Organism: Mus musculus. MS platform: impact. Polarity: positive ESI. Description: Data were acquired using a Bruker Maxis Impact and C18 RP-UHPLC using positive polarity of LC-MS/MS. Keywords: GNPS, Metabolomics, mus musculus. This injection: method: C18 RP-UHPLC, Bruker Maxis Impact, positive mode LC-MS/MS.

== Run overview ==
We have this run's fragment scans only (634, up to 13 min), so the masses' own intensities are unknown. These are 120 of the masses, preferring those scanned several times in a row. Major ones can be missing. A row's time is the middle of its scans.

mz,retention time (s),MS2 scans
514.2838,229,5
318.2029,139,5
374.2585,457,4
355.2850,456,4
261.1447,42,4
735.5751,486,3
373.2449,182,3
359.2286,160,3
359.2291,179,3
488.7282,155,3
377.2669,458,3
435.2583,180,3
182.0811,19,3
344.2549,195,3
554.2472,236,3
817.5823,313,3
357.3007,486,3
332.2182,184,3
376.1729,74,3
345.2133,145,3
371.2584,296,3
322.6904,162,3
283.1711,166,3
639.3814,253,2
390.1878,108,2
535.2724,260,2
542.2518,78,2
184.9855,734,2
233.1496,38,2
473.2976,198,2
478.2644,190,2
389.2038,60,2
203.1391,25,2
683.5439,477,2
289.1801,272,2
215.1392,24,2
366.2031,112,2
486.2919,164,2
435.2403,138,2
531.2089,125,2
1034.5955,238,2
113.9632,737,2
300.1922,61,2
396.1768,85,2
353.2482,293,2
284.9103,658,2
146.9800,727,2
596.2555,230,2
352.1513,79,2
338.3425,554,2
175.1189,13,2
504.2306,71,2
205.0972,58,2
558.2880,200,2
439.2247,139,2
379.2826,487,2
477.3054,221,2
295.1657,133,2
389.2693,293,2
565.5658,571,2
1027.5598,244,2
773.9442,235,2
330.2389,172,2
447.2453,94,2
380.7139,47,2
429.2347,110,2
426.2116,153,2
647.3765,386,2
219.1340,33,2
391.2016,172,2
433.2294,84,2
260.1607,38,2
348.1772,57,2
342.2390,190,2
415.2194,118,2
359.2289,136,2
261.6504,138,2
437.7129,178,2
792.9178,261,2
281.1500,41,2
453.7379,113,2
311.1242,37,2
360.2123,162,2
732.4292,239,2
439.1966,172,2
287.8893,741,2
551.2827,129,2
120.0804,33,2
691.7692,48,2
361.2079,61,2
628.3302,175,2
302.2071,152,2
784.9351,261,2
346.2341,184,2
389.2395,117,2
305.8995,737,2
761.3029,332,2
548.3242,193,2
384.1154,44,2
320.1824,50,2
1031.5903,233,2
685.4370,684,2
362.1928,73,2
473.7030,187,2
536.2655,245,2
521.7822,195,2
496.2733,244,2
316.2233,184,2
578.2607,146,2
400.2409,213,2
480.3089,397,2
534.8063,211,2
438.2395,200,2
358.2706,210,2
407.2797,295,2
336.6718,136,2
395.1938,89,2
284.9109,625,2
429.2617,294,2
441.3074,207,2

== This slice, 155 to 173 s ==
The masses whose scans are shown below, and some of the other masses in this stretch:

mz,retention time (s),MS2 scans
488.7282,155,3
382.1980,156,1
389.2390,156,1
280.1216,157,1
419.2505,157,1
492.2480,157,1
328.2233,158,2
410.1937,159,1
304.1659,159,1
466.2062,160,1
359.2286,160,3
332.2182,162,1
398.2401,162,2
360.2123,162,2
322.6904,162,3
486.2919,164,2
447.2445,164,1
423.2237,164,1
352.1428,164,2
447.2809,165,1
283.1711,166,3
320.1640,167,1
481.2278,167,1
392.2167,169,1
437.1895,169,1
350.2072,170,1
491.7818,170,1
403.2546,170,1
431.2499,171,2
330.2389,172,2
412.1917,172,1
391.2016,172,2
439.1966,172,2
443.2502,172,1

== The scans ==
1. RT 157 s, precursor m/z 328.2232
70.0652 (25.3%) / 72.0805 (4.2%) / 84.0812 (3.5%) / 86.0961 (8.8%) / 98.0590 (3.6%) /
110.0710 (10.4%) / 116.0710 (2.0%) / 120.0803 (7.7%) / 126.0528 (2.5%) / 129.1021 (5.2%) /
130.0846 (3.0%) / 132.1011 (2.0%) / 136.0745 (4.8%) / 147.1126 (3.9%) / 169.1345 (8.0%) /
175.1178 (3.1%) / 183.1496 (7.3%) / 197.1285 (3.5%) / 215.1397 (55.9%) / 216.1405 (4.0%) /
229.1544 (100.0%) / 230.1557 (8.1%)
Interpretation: Tentatively CCC(C)C(NC(=O)C1CCCN1C(=O)C(N)C(C)C)C(=O)O or a related isomer (C16H29N3O4, [M+H]+).
Peak formulas, by exact mass:
  70.0652 C4H8N+
  72.0805 C4H10N+
  86.0961 C5H12N+
  110.0710 C5H8N3+
  136.0745 C8H10NO+ loss of C8H20N2O3
  183.1496 C10H19N2O+ loss of C6H11NO3
  229.1544 C11H21N2O3+ loss of C5H9NO
Chance of each structure for C16H29N3O4 [M+H]+:
  CCC(C)C(NC(=O)C1CCCN1C(=O)C(N)C(C)C)C(=O)O 32%
  Diprotin B, CC(C)CC(NC(=O)C1CCCN1C(=O)C(N)C(C)C)C(=O)O 21%
  Ile-Pro-Val, CCC(C)C(N)C(=O)N1CCCC1C(=O)NC(C(=O)O)C(C)C 4%
  something else 43%

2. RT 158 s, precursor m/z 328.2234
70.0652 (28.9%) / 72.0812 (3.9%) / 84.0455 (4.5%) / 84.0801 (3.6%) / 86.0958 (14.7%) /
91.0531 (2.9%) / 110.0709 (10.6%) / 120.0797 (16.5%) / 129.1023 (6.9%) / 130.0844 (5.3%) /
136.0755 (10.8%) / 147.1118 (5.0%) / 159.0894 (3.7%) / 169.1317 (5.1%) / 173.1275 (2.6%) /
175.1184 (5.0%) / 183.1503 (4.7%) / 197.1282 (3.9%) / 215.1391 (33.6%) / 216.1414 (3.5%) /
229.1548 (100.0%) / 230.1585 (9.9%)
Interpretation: Tentatively CCC(C)C(NC(=O)C1CCCN1C(=O)C(N)C(C)C)C(=O)O or a related isomer (C16H29N3O4, [M+H]+).
Peak formulas, by exact mass:
  70.0652 C4H8N+
  86.0958 C5H12N+
  110.0709 C5H8N3+
  136.0755 C8H10NO+ loss of C8H20N2O3
  147.1118 C6H15N2O2+ loss of C10H15NO2
  215.1391 C10H19N2O3+ loss of C6H11NO
  229.1548 C11H21N2O3+ loss of C5H9NO
Chance of each structure for C16H29N3O4 [M+H]+:
  CCC(C)C(NC(=O)C1CCCN1C(=O)C(N)C(C)C)C(=O)O 32%
  Diprotin B, CC(C)CC(NC(=O)C1CCCN1C(=O)C(N)C(C)C)C(=O)O 21%
  Ile-Pro-Val, CCC(C)C(N)C(=O)N1CCCC1C(=O)NC(C(=O)O)C(C)C 4%
  something else 43%

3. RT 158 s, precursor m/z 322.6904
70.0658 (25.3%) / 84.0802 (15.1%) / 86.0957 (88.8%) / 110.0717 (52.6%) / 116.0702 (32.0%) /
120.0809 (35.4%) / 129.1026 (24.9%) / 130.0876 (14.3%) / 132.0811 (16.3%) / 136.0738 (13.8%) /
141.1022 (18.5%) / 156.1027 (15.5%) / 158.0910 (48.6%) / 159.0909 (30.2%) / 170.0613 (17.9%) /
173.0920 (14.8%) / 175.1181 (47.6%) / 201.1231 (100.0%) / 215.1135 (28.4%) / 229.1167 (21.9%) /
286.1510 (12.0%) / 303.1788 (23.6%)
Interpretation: Fragments with one fitting formula: 116.0702 C5H10NO2+, 86.0957 C5H12N+, 84.0802 C5H10N+. Possible markers: 86.0957 (leucine or isoleucine immonium), 84.0802 (lysine or pipecolate immonium).

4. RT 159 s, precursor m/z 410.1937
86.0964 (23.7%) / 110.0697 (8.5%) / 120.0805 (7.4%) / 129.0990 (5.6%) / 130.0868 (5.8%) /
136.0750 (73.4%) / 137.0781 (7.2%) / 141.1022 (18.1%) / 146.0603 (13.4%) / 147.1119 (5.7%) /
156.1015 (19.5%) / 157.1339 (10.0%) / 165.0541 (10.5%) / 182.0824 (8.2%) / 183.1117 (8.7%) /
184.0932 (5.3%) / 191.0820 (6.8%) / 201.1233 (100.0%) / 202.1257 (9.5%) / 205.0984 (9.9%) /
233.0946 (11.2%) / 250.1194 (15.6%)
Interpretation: C19H28N3O7+; most likely C19H27N3O7 as [M+H]+. No structure assigned.
Peak formulas, by exact mass:
  86.0964 C5H12N+
  130.0868 C6H12NO2+
  136.0750 C8H10NO+
  141.1022 C7H13N2O+
  146.0603 C9H8NO+
  147.1119 C6H15N2O2+
  156.1015 C8H14NO2+
  157.1339 C8H17N2O+
  165.0541 C9H9O3+
  183.1117 C9H15N2O2+
  184.0932 C4H14N3O5+
  191.0820 C10H11N2O2+
  201.1233 C9H17N2O3+
  250.1194 C14H18O4+•

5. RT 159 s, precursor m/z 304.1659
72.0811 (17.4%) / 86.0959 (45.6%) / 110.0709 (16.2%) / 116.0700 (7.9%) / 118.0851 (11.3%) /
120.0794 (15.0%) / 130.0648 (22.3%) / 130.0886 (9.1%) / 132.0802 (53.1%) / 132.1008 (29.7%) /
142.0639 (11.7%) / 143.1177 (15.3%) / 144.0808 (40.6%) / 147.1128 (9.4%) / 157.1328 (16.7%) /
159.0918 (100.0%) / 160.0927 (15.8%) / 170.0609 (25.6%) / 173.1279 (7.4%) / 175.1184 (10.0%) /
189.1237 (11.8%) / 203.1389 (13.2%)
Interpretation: Likely tryptophylvaline, CC(C)C(NC(=O)C(N)Cc1c[nH]c2ccccc12)C(=O)O or a close isomer (C16H21N3O3, [M+H]+).
Peak formulas, by exact mass:
  72.0811 C4H10N+
  86.0959 C5H12N+
  110.0709 C5H8N3+ loss of C11H14O3
  116.0700 C5H10NO2+ loss of C11H12N2O
  118.0851 C5H12NO2+ loss of C11H10N2O
  130.0648 C9H8N+ loss of C7H14N2O3
  132.0802 C9H10N+ loss of C7H12N2O3
  132.1008 C6H14NO2+ loss of C10H8N2O
  142.0639 C10H8N+ loss of C6H14N2O3
  143.1177 C7H15N2O+ loss of C9H7NO2
  144.0808 C10H10N+ loss of C6H12N2O3
  147.1128 C6H15N2O2+ loss of C10H7NO
  157.1328 C8H17N2O+ loss of C8H5NO2
  159.0918 C10H11N2+ loss of C6H11NO3
  173.1279 C8H17N2O2+ loss of C8H5NO
  189.1237 C8H17N2O3+ loss of C8H5N

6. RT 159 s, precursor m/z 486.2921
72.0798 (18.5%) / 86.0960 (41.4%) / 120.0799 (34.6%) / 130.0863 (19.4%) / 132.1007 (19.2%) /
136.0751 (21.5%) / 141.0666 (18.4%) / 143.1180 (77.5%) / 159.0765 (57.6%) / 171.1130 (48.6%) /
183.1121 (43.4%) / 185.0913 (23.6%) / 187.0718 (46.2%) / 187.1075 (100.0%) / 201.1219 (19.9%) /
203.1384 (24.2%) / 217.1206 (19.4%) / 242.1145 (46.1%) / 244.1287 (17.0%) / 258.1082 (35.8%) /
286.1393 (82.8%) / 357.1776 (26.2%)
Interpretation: C22H40N5O7+; most likely C22H39N5O7 as [M+H]+. No structure assigned. This scan alone may not settle the call.
Peak formulas, by exact mass:
  72.0798 C4H10N+
  86.0960 C5H12N+
  130.0863 C6H12NO2+
  136.0751 C8H10NO+
  141.0666 C6H9N2O2+
  143.1180 C7H15N2O+
  159.0765 C6H11N2O3+
  171.1130 C8H15N2O2+
  183.1121 C9H15N2O2+
  185.0913 C8H13N2O3+
  187.0718 C7H11N2O4+
  187.1075 C8H15N2O3+
  203.1384 C9H19N2O3+
  217.1206 C12H15N3O+•
  242.1145 C12H18O5+•
  244.1287 C10H18N3O4+
  258.1082 C10H16N3O5+
  286.1393 C12H20N3O5+
Chance of each structure for C22H39N5O7 [M+H]+:
  CC(C)CC(N)C(=O)NC(C)C(=O)NC(CO)C(=O)N1CCCC1C(=O)NC(C(=O)O)C(C)C (in silico) 7%
  CC(C)CC(NC(=O)C(C)N)C(=O)NC(CO)C(=O)N1CCCC1C(=O)NC(C(=O)O)C(C)C (in silico) 3%
  something else 90%

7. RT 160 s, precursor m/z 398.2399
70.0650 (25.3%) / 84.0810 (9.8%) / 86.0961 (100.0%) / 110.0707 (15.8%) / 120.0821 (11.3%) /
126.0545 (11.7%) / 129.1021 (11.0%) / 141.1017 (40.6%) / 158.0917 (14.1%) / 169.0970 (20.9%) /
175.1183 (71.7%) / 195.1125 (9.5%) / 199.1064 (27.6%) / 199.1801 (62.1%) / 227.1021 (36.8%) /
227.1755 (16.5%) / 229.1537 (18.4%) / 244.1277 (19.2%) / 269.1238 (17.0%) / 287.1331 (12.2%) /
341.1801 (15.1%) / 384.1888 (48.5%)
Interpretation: Fragments with one fitting formula: 169.0970 C8H13N2O2+, 158.0917 C6H12N3O2+, 141.1017 C7H13N2O+, 126.0545 C6H8NO2+, 110.0707 C5H8N3+, 86.0961 C5H12N+, 84.0810 C5H10N+, 70.0650 C4H8N+. Possible markers: 110.0707 (histidine immonium), 86.0961 (leucine or isoleucine immonium), 70.0650 (proline immonium). Candidate ion formulas, none certain: C18H32N5O5+, score 0.17.

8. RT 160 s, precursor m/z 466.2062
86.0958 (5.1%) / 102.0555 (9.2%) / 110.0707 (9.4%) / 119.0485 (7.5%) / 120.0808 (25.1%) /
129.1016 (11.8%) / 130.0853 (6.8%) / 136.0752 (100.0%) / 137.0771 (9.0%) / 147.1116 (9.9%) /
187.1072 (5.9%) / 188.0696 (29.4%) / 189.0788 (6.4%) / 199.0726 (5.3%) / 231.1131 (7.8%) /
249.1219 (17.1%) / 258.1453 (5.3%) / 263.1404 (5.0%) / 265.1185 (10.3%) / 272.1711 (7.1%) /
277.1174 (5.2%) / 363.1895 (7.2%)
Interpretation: Fragments with one fitting formula: 136.0752 C8H10NO+, 110.0707 C5H8N3+, 86.0958 C5H12N+. Possible markers: 136.0752 (tyrosine immonium).

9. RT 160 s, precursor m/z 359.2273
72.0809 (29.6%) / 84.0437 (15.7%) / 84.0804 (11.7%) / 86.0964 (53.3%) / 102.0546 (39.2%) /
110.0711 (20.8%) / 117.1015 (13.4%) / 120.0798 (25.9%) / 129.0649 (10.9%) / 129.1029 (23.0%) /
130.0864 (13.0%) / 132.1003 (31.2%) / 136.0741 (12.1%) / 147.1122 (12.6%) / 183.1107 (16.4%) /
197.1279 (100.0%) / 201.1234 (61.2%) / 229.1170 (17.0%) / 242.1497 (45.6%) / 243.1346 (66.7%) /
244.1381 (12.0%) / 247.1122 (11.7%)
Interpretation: Fragments with one fitting formula: 147.1122 C6H15N2O2+, 130.0864 C6H12NO2+, 117.1015 C5H13N2O+, 110.0711 C5H8N3+, 102.0546 C4H8NO2+, 86.0964 C5H12N+, 84.0804 C5H10N+, 84.0437 C4H6NO+, 72.0809 C4H10N+. Possible markers: 110.0711 (histidine immonium), 86.0964 (leucine or isoleucine immonium), 84.0437 (glutamate or glutamine fragment).

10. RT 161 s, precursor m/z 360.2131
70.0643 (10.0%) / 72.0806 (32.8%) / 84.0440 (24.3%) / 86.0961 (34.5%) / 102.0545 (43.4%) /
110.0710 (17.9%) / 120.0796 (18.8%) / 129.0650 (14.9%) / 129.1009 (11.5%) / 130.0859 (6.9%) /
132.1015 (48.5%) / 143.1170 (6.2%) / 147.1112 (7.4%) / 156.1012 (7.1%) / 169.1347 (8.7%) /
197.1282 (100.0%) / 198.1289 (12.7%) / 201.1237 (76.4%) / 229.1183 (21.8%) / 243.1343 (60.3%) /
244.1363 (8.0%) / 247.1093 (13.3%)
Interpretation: C16H30N3O6+; most likely C16H29N3O6 as [M+H]+. No structure assigned.
Peak formulas, by exact mass:
  70.0643 C4H8N+
  72.0806 C4H10N+
  84.0440 C4H6NO+
  86.0961 C5H12N+
  102.0545 C4H8NO2+
  110.0710 C5H8N3+
  129.0650 C5H9N2O2+
  130.0859 C6H12NO2+
  132.1015 C6H14NO2+
  143.1170 C7H15N2O+
  156.1012 C8H14NO2+
  197.1282 C10H17N2O2+ loss of C6H13NO4
  201.1237 C9H17N2O3+ loss of C7H13NO3
  229.1183 C10H17N2O4+ loss of C6H13NO2
  243.1343 C11H19N2O4+ loss of C5H11NO2
Chance of each structure for C16H29N3O6 [M+H]+:
  Val-Glu-Leu, CC(C)CC(NC(=O)C(CCC(=O)O)NC(=O)C(N)C(C)C)C(=O)O 11%
  Glu-Leu-Val, CC(C)CC(NC(=O)C(N)CCC(=O)O)C(=O)NC(C(=O)O)C(C)C 6%
  Val-Glu-Ile, CCC(C)C(NC(=O)C(CCC(=O)O)NC(=O)C(N)C(C)C)C(=O)O 6%
  Glu-Val-Leu, CC(C)CC(NC(=O)C(NC(=O)C(N)CCC(=O)O)C(C)C)C(=O)O 4%
  Glu-Ile-Val, CCC(C)C(NC(=O)C(N)CCC(=O)O)C(=O)NC(C(=O)O)C(C)C 3%
  something else 70%

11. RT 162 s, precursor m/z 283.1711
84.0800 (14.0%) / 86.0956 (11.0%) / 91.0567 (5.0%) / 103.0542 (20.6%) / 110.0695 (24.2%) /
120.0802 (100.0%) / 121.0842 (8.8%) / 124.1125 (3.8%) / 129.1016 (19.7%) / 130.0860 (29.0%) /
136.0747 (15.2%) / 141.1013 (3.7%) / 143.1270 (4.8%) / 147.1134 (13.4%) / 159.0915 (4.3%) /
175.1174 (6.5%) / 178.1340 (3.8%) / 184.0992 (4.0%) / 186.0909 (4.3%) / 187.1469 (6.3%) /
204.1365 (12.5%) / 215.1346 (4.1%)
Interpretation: Fragments with one fitting formula: 103.0542 C8H7+.

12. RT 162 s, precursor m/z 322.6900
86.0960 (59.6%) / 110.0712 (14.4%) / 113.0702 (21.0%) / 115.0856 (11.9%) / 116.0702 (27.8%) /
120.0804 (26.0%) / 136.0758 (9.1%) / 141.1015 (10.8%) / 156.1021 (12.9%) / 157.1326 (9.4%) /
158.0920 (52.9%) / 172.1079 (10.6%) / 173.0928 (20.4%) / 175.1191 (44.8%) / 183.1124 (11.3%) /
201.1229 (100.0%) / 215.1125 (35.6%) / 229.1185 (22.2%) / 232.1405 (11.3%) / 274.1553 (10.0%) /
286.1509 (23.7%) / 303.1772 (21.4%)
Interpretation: Fragments with one fitting formula: 116.0702 C5H10NO2+, 113.0702 C5H9N2O+, 110.0712 C5H8N3+, 86.0960 C5H12N+. Possible markers: 86.0960 (leucine or isoleucine immonium).

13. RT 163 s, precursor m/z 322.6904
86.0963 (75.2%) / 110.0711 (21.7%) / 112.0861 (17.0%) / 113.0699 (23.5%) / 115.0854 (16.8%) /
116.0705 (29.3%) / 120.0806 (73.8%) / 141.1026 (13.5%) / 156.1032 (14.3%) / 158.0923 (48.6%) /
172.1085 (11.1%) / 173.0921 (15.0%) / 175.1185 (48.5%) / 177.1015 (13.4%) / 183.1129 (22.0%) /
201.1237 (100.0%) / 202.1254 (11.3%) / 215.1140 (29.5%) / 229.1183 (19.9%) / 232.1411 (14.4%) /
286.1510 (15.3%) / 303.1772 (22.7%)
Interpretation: Fragments with one fitting formula: 116.0705 C5H10NO2+, 112.0861 C5H10N3+, 110.0711 C5H8N3+, 86.0963 C5H12N+. Possible markers: 110.0711 (histidine immonium), 86.0963 (leucine or isoleucine immonium).

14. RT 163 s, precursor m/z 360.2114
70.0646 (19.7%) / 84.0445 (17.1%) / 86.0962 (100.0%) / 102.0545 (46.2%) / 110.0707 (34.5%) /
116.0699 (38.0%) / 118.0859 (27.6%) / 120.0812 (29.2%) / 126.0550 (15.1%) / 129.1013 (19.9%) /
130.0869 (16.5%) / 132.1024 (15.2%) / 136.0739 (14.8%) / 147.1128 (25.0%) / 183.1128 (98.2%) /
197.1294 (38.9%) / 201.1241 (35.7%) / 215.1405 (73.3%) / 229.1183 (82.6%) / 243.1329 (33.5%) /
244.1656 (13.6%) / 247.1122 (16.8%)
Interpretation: C16H30N3O6+; most likely C16H29N3O6 as [M+H]+. No structure assigned.
Peak formulas, by exact mass:
  70.0646 C4H8N+
  84.0445 C4H6NO+
  86.0962 C5H12N+
  102.0545 C4H8NO2+
  110.0707 C5H8N3+
  116.0699 C5H10NO2+
  118.0859 C5H12NO2+
  126.0550 C6H8NO2+
  130.0869 C6H12NO2+
  132.1024 C6H14NO2+
  147.1128 C6H15N2O2+
  183.1128 C9H15N2O2+ loss of C7H15NO4
  215.1405 C13H17N3+•
  229.1183 C10H17N2O4+ loss of C6H13NO2
  243.1329 C11H19N2O4+ loss of C5H11NO2
  244.1656 C11H22N3O3+ loss of C5H8O3

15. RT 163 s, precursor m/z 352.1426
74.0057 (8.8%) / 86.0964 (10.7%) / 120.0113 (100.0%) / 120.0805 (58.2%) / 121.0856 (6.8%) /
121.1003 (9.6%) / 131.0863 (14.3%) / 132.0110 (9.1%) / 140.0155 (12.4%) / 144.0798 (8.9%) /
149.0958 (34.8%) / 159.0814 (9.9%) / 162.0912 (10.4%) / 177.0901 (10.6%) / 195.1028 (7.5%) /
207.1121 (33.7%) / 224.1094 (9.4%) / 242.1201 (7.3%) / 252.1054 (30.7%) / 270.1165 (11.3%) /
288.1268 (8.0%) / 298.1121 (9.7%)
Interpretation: C14H26NO7S+; most likely C14H25NO7S as [M+H]+. No structure assigned.
Peak formulas, by exact mass:
  74.0057 C2H4NS+
  86.0964 C5H12N+
  120.0113 C3H6NO2S+
  121.1003 C9H13+
  131.0863 C10H11+
  132.0110 C4H6NO2S+
  140.0155 C6H6NOS+
  144.0798 C10H10N+
  149.0958 C10H13O+
  162.0912 C10H12NO+
  177.0901 C11H13O2+
  224.1094 C12H18NOS+
  242.1201 C12H20NO2S+ loss of C2H6O5
  252.1054 C13H18NO2S+
  288.1268 C13H22NO4S+ loss of CH2O2 + H2O

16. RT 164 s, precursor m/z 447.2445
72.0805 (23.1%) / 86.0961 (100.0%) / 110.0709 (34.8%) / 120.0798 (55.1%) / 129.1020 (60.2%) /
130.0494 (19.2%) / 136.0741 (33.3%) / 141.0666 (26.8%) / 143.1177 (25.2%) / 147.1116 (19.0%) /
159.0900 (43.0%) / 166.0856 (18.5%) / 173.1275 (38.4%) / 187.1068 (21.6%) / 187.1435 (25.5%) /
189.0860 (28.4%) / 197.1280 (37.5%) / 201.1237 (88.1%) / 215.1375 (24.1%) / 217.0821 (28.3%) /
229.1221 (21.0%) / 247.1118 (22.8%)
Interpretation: C19H35N4O8+; most likely C19H34N4O8 as [M+H]+. No structure assigned. This scan alone may not settle the call.
Peak formulas, by exact mass:
  72.0805 C4H10N+
  86.0961 C5H12N+
  110.0709 C5H8N3+
  130.0494 C5H8NO3+
  136.0741 C6H8N4+•
  141.0666 C6H9N2O2+
  143.1177 C7H15N2O+
  147.1116 C6H15N2O2+
  166.0856 C9H12NO2+
  173.1275 C8H17N2O2+
  187.1068 C8H15N2O3+
  187.1435 C9H19N2O2+
  189.0860 C7H13N2O4+
  197.1280 C10H17N2O2+
  201.1237 C9H17N2O3+
  217.0821 C8H13N2O5+
  229.1221 C15H17O2+

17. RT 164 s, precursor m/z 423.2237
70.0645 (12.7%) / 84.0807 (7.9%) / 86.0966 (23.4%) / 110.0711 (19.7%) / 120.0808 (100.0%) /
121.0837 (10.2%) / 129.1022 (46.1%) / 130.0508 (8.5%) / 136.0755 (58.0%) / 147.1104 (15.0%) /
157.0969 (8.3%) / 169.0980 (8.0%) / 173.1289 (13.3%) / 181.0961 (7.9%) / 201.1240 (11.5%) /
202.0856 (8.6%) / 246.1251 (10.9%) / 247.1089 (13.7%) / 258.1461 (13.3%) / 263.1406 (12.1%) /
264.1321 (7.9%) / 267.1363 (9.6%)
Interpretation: Ion formula probably C20H31N4O6+.
Peak formulas, by exact mass:
  70.0645 C4H8N+
  84.0807 C5H10N+
  86.0966 C5H12N+
  110.0711 C5H8N3+
  136.0755 C8H10NO+
  157.0969 C7H13N2O2+
  173.1289 C8H17N2O2+
  181.0961 C9H13N2O2+
  202.0856 C12H12NO2+
  246.1251 C15H18O3+•
  263.1406 C17H17N3+•

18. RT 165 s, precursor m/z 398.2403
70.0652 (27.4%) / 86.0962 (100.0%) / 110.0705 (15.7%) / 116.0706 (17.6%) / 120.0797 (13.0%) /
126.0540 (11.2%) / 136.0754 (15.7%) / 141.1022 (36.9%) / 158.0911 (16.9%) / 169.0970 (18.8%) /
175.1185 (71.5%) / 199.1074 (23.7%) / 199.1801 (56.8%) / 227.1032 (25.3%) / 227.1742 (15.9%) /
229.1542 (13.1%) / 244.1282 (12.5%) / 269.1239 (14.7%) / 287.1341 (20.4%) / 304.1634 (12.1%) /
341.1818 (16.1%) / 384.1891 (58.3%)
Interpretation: Ion formula probably C18H32N5O5+. This spectrum alone may not be enough to confirm it.
Peak formulas, by exact mass:
  70.0652 C4H8N+
  86.0962 C5H12N+
  110.0705 C5H8N3+
  116.0706 C5H10NO2+
  126.0540 C6H8NO2+
  136.0754 C8H10NO+
  141.1022 C7H13N2O+
  158.0911 C6H12N3O2+
  169.0970 C8H13N2O2+
  175.1185 C6H15N4O2+
  199.1074 C9H15N2O3+ loss of C9H17N3O2
  199.1801 C11H23N2O+ loss of C7H9N3O4
  227.1742 C12H23N2O2+ loss of C6H9N3O3
  229.1542 C11H21N2O3+ loss of C7H11N3O2
  244.1282 C10H18N3O4+ loss of C8H14N2O
  269.1239 C11H17N4O4+ loss of C7H15NO
  287.1341 C11H19N4O5+ loss of C7H13N
  341.1818 C15H25N4O5+ loss of C3H7N

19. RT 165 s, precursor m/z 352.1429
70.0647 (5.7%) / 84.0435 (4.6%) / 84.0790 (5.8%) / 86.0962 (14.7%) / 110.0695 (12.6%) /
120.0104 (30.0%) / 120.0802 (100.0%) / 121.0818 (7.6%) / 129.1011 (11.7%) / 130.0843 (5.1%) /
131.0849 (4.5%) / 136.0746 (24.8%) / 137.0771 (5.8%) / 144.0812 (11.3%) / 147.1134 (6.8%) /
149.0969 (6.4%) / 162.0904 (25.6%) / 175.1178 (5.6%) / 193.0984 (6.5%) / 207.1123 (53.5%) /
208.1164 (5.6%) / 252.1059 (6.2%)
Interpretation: C14H26NO7S+; most likely C14H25NO7S as [M+H]+. No structure assigned. This scan alone may not settle the call.
Peak formulas, by exact mass:
  70.0647 C4H8N+
  84.0435 C4H6NO+
  86.0962 C5H12N+
  120.0104 C3H6NO2S+
  131.0849 C10H11+
  136.0746 C8H10NO+
  144.0812 C10H10N+
  162.0904 C10H12NO+

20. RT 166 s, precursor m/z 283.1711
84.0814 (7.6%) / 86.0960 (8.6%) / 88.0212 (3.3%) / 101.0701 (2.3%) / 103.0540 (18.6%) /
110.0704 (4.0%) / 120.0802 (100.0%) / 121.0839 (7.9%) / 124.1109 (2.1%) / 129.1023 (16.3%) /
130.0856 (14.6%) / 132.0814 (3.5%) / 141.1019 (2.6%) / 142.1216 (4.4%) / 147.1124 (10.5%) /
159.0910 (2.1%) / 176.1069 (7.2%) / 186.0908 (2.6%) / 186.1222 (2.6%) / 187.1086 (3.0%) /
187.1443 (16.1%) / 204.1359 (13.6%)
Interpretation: No confident match or formula.

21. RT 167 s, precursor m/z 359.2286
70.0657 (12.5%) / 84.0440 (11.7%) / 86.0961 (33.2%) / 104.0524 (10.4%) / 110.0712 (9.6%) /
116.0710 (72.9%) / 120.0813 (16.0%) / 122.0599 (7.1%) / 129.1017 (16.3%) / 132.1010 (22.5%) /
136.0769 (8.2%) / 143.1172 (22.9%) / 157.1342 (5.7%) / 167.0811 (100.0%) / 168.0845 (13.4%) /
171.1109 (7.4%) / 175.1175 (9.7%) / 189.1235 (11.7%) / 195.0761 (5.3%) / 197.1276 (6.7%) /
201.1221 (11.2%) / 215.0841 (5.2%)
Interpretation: C16H31N4O5+; most likely C16H30N4O5 as [M+H]+. No structure assigned. This scan alone may not settle the call.
Peak formulas, by exact mass:
  70.0657 C4H8N+
  84.0440 C4H6NO+
  86.0961 C5H12N+
  110.0712 C5H8N3+
  116.0710 C5H10NO2+
  122.0599 C7H8NO+
  132.1010 C6H14NO2+
  143.1172 C7H15N2O+
  157.1342 C8H17N2O+
  167.0811 C8H11N2O2+ loss of C8H20N2O3
  189.1235 C8H17N2O3+ loss of C8H14N2O2
  195.0761 C9H11N2O3+
  197.1276 C10H17N2O2+ loss of C6H14N2O3
  201.1221 C9H17N2O3+ loss of C7H14N2O2

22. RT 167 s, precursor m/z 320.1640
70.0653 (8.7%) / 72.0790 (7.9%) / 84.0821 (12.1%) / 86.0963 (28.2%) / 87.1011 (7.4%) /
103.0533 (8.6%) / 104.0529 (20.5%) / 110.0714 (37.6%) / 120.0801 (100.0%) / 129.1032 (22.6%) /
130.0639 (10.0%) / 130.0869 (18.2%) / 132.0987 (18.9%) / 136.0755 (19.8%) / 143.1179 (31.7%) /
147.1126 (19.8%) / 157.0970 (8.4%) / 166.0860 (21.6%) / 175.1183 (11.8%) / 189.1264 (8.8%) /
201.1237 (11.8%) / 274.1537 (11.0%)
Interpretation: C13H26N3O4S+; most likely C13H25N3O4S as [M+H]+. No structure assigned. This scan alone may not settle the call.
Peak formulas, by exact mass:
  70.0653 C4H8N+
  86.0963 C5H12N+
  103.0533 C8H7+
  104.0529 C4H10NS+
  110.0714 C5H8N3+
  130.0639 C9H8N+
  130.0869 C6H12NO2+ loss of C7H14N2O2S
  136.0755 C8H10NO+
  143.1179 C7H15N2O+ loss of C6H11NO3S
  147.1126 C6H15N2O2+ loss of C7H11NO2S
  157.0970 C7H13N2O2+ loss of C6H13NO2S
  166.0860 C9H12NO2+
  201.1237 C9H17N2O3+ loss of C4H9NOS

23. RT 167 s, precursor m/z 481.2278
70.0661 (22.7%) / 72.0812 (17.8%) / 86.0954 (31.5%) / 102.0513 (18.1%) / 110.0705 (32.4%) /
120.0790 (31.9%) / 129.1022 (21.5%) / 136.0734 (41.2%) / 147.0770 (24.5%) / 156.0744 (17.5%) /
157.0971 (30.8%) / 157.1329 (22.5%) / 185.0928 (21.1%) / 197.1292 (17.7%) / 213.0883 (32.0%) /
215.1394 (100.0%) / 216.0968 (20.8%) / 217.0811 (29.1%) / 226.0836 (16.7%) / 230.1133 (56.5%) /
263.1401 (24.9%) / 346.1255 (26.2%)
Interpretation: Ion formula probably C22H33N4O8+. This scan alone may not settle the call.
Peak formulas, by exact mass:
  72.0812 C4H10N+
  86.0954 C5H12N+
  110.0705 C5H8N3+
  147.0770 C5H11N2O3+
  157.0971 C7H13N2O2+
  157.1329 C8H17N2O+
  213.0883 C12H11N3O+•
  215.1394 C10H19N2O3+
  216.0968 C8H14N3O4+
  217.0811 C8H13N2O5+
  230.1133 C9H16N3O4+
  263.1401 C17H17N3+•
  346.1255 C16H18N4O5+•

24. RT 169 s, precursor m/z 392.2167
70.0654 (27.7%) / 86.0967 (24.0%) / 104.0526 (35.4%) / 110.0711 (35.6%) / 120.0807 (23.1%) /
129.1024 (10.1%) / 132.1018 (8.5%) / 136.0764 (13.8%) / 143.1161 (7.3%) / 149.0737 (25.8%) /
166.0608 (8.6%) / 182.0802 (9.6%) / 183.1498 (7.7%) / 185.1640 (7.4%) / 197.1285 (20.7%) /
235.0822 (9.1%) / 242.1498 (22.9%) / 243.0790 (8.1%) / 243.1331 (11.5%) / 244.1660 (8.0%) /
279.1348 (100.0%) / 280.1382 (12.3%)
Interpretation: C20H30N3O5+; most likely C20H29N3O5 as [M+H]+. No structure assigned.
Peak formulas, by exact mass:
  70.0654 C4H8N+
  86.0967 C5H12N+
  110.0711 C5H8N3+
  132.1018 C6H14NO2+
  136.0764 C8H10NO+
  166.0608 C7H8N3O2+
  182.0802 C9H12NO3+
  183.1498 C10H19N2O+
  185.1640 C10H21N2O+
  197.1285 C10H17N2O2+ loss of C10H13NO3
  242.1498 C11H20N3O3+ loss of C9H10O2
  243.1331 C11H19N2O4+ loss of C9H11NO
  244.1660 C11H22N3O3+ loss of C9H8O2
Chance of each structure for C20H29N3O5 [M+H]+:
  Ile-Pro-Tyr, CCC(C)C(N)C(=O)N1CCCC1C(=O)NC(Cc1ccc(O)cc1)C(=O)O 6%
  Leu-Pro-Tyr, CC(C)CC(N)C(=O)N1CCCC1C(=O)NC(Cc1ccc(O)cc1)C(=O)O 6%
  something else 88%

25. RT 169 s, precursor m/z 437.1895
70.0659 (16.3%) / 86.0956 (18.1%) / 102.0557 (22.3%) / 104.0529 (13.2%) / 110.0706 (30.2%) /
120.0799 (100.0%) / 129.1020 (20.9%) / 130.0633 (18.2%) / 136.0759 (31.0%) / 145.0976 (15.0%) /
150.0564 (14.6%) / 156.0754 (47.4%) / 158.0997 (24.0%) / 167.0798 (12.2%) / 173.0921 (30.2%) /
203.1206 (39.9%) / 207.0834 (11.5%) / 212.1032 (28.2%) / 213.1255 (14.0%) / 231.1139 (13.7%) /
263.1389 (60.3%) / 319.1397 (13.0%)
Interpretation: Fragments with one fitting formula: 173.0921 C7H13N2O3+, 136.0759 C8H10NO+, 110.0706 C5H8N3+, 86.0956 C5H12N+. Possible markers: 136.0759 (tyrosine immonium), 110.0706 (histidine immonium), 86.0956 (leucine or isoleucine immonium).

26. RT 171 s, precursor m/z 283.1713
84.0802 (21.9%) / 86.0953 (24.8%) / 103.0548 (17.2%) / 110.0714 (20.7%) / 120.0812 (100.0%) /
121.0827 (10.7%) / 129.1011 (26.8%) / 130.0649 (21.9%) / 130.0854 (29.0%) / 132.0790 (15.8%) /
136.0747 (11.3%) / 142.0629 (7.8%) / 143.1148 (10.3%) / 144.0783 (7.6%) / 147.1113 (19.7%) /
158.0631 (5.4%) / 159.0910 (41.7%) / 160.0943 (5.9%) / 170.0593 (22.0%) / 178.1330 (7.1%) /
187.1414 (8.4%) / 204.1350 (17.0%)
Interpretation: Fragments with one fitting formula: 110.0714 C5H8N3+. Possible markers: 110.0714 (histidine immonium).

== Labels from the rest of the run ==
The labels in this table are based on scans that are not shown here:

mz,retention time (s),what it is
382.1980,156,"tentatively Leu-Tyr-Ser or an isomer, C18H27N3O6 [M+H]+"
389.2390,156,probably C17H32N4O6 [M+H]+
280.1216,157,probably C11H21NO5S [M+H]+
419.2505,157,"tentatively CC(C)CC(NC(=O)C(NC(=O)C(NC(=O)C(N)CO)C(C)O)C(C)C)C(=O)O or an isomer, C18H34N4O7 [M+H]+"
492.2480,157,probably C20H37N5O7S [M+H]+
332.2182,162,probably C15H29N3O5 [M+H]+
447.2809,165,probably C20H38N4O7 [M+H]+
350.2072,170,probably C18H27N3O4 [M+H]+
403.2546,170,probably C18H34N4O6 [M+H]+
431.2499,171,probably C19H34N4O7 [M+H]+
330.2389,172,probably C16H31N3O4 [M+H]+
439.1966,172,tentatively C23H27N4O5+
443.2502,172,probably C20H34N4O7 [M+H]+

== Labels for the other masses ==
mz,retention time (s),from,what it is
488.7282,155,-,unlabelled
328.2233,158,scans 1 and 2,"tentatively CCC(C)C(NC(=O)C1CCCN1C(=O)C(N)C(C)C)C(=O)O or an isomer, C16H29N3O4 [M+H]+"
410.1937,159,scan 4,probably C19H27N3O7 [M+H]+
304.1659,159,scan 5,"likely tryptophylvaline or an isomer, C16H21N3O3 [M+H]+"
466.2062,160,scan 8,unlabelled
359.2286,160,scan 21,probably C16H30N4O5 [M+H]+
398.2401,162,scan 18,tentatively C18H32N5O5+
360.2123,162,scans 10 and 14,probably C16H29N3O6 [M+H]+
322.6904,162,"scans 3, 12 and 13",unlabelled
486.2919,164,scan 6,probably C22H39N5O7 [M+H]+
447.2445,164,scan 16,probably C19H34N4O8 [M+H]+
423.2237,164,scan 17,tentatively C20H31N4O6+
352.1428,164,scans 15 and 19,probably C14H25NO7S [M+H]+
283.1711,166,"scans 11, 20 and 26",unlabelled
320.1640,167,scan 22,probably C13H25N3O4S [M+H]+
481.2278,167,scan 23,tentatively C22H33N4O8+
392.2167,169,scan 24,probably C20H29N3O5 [M+H]+
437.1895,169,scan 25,unlabelled
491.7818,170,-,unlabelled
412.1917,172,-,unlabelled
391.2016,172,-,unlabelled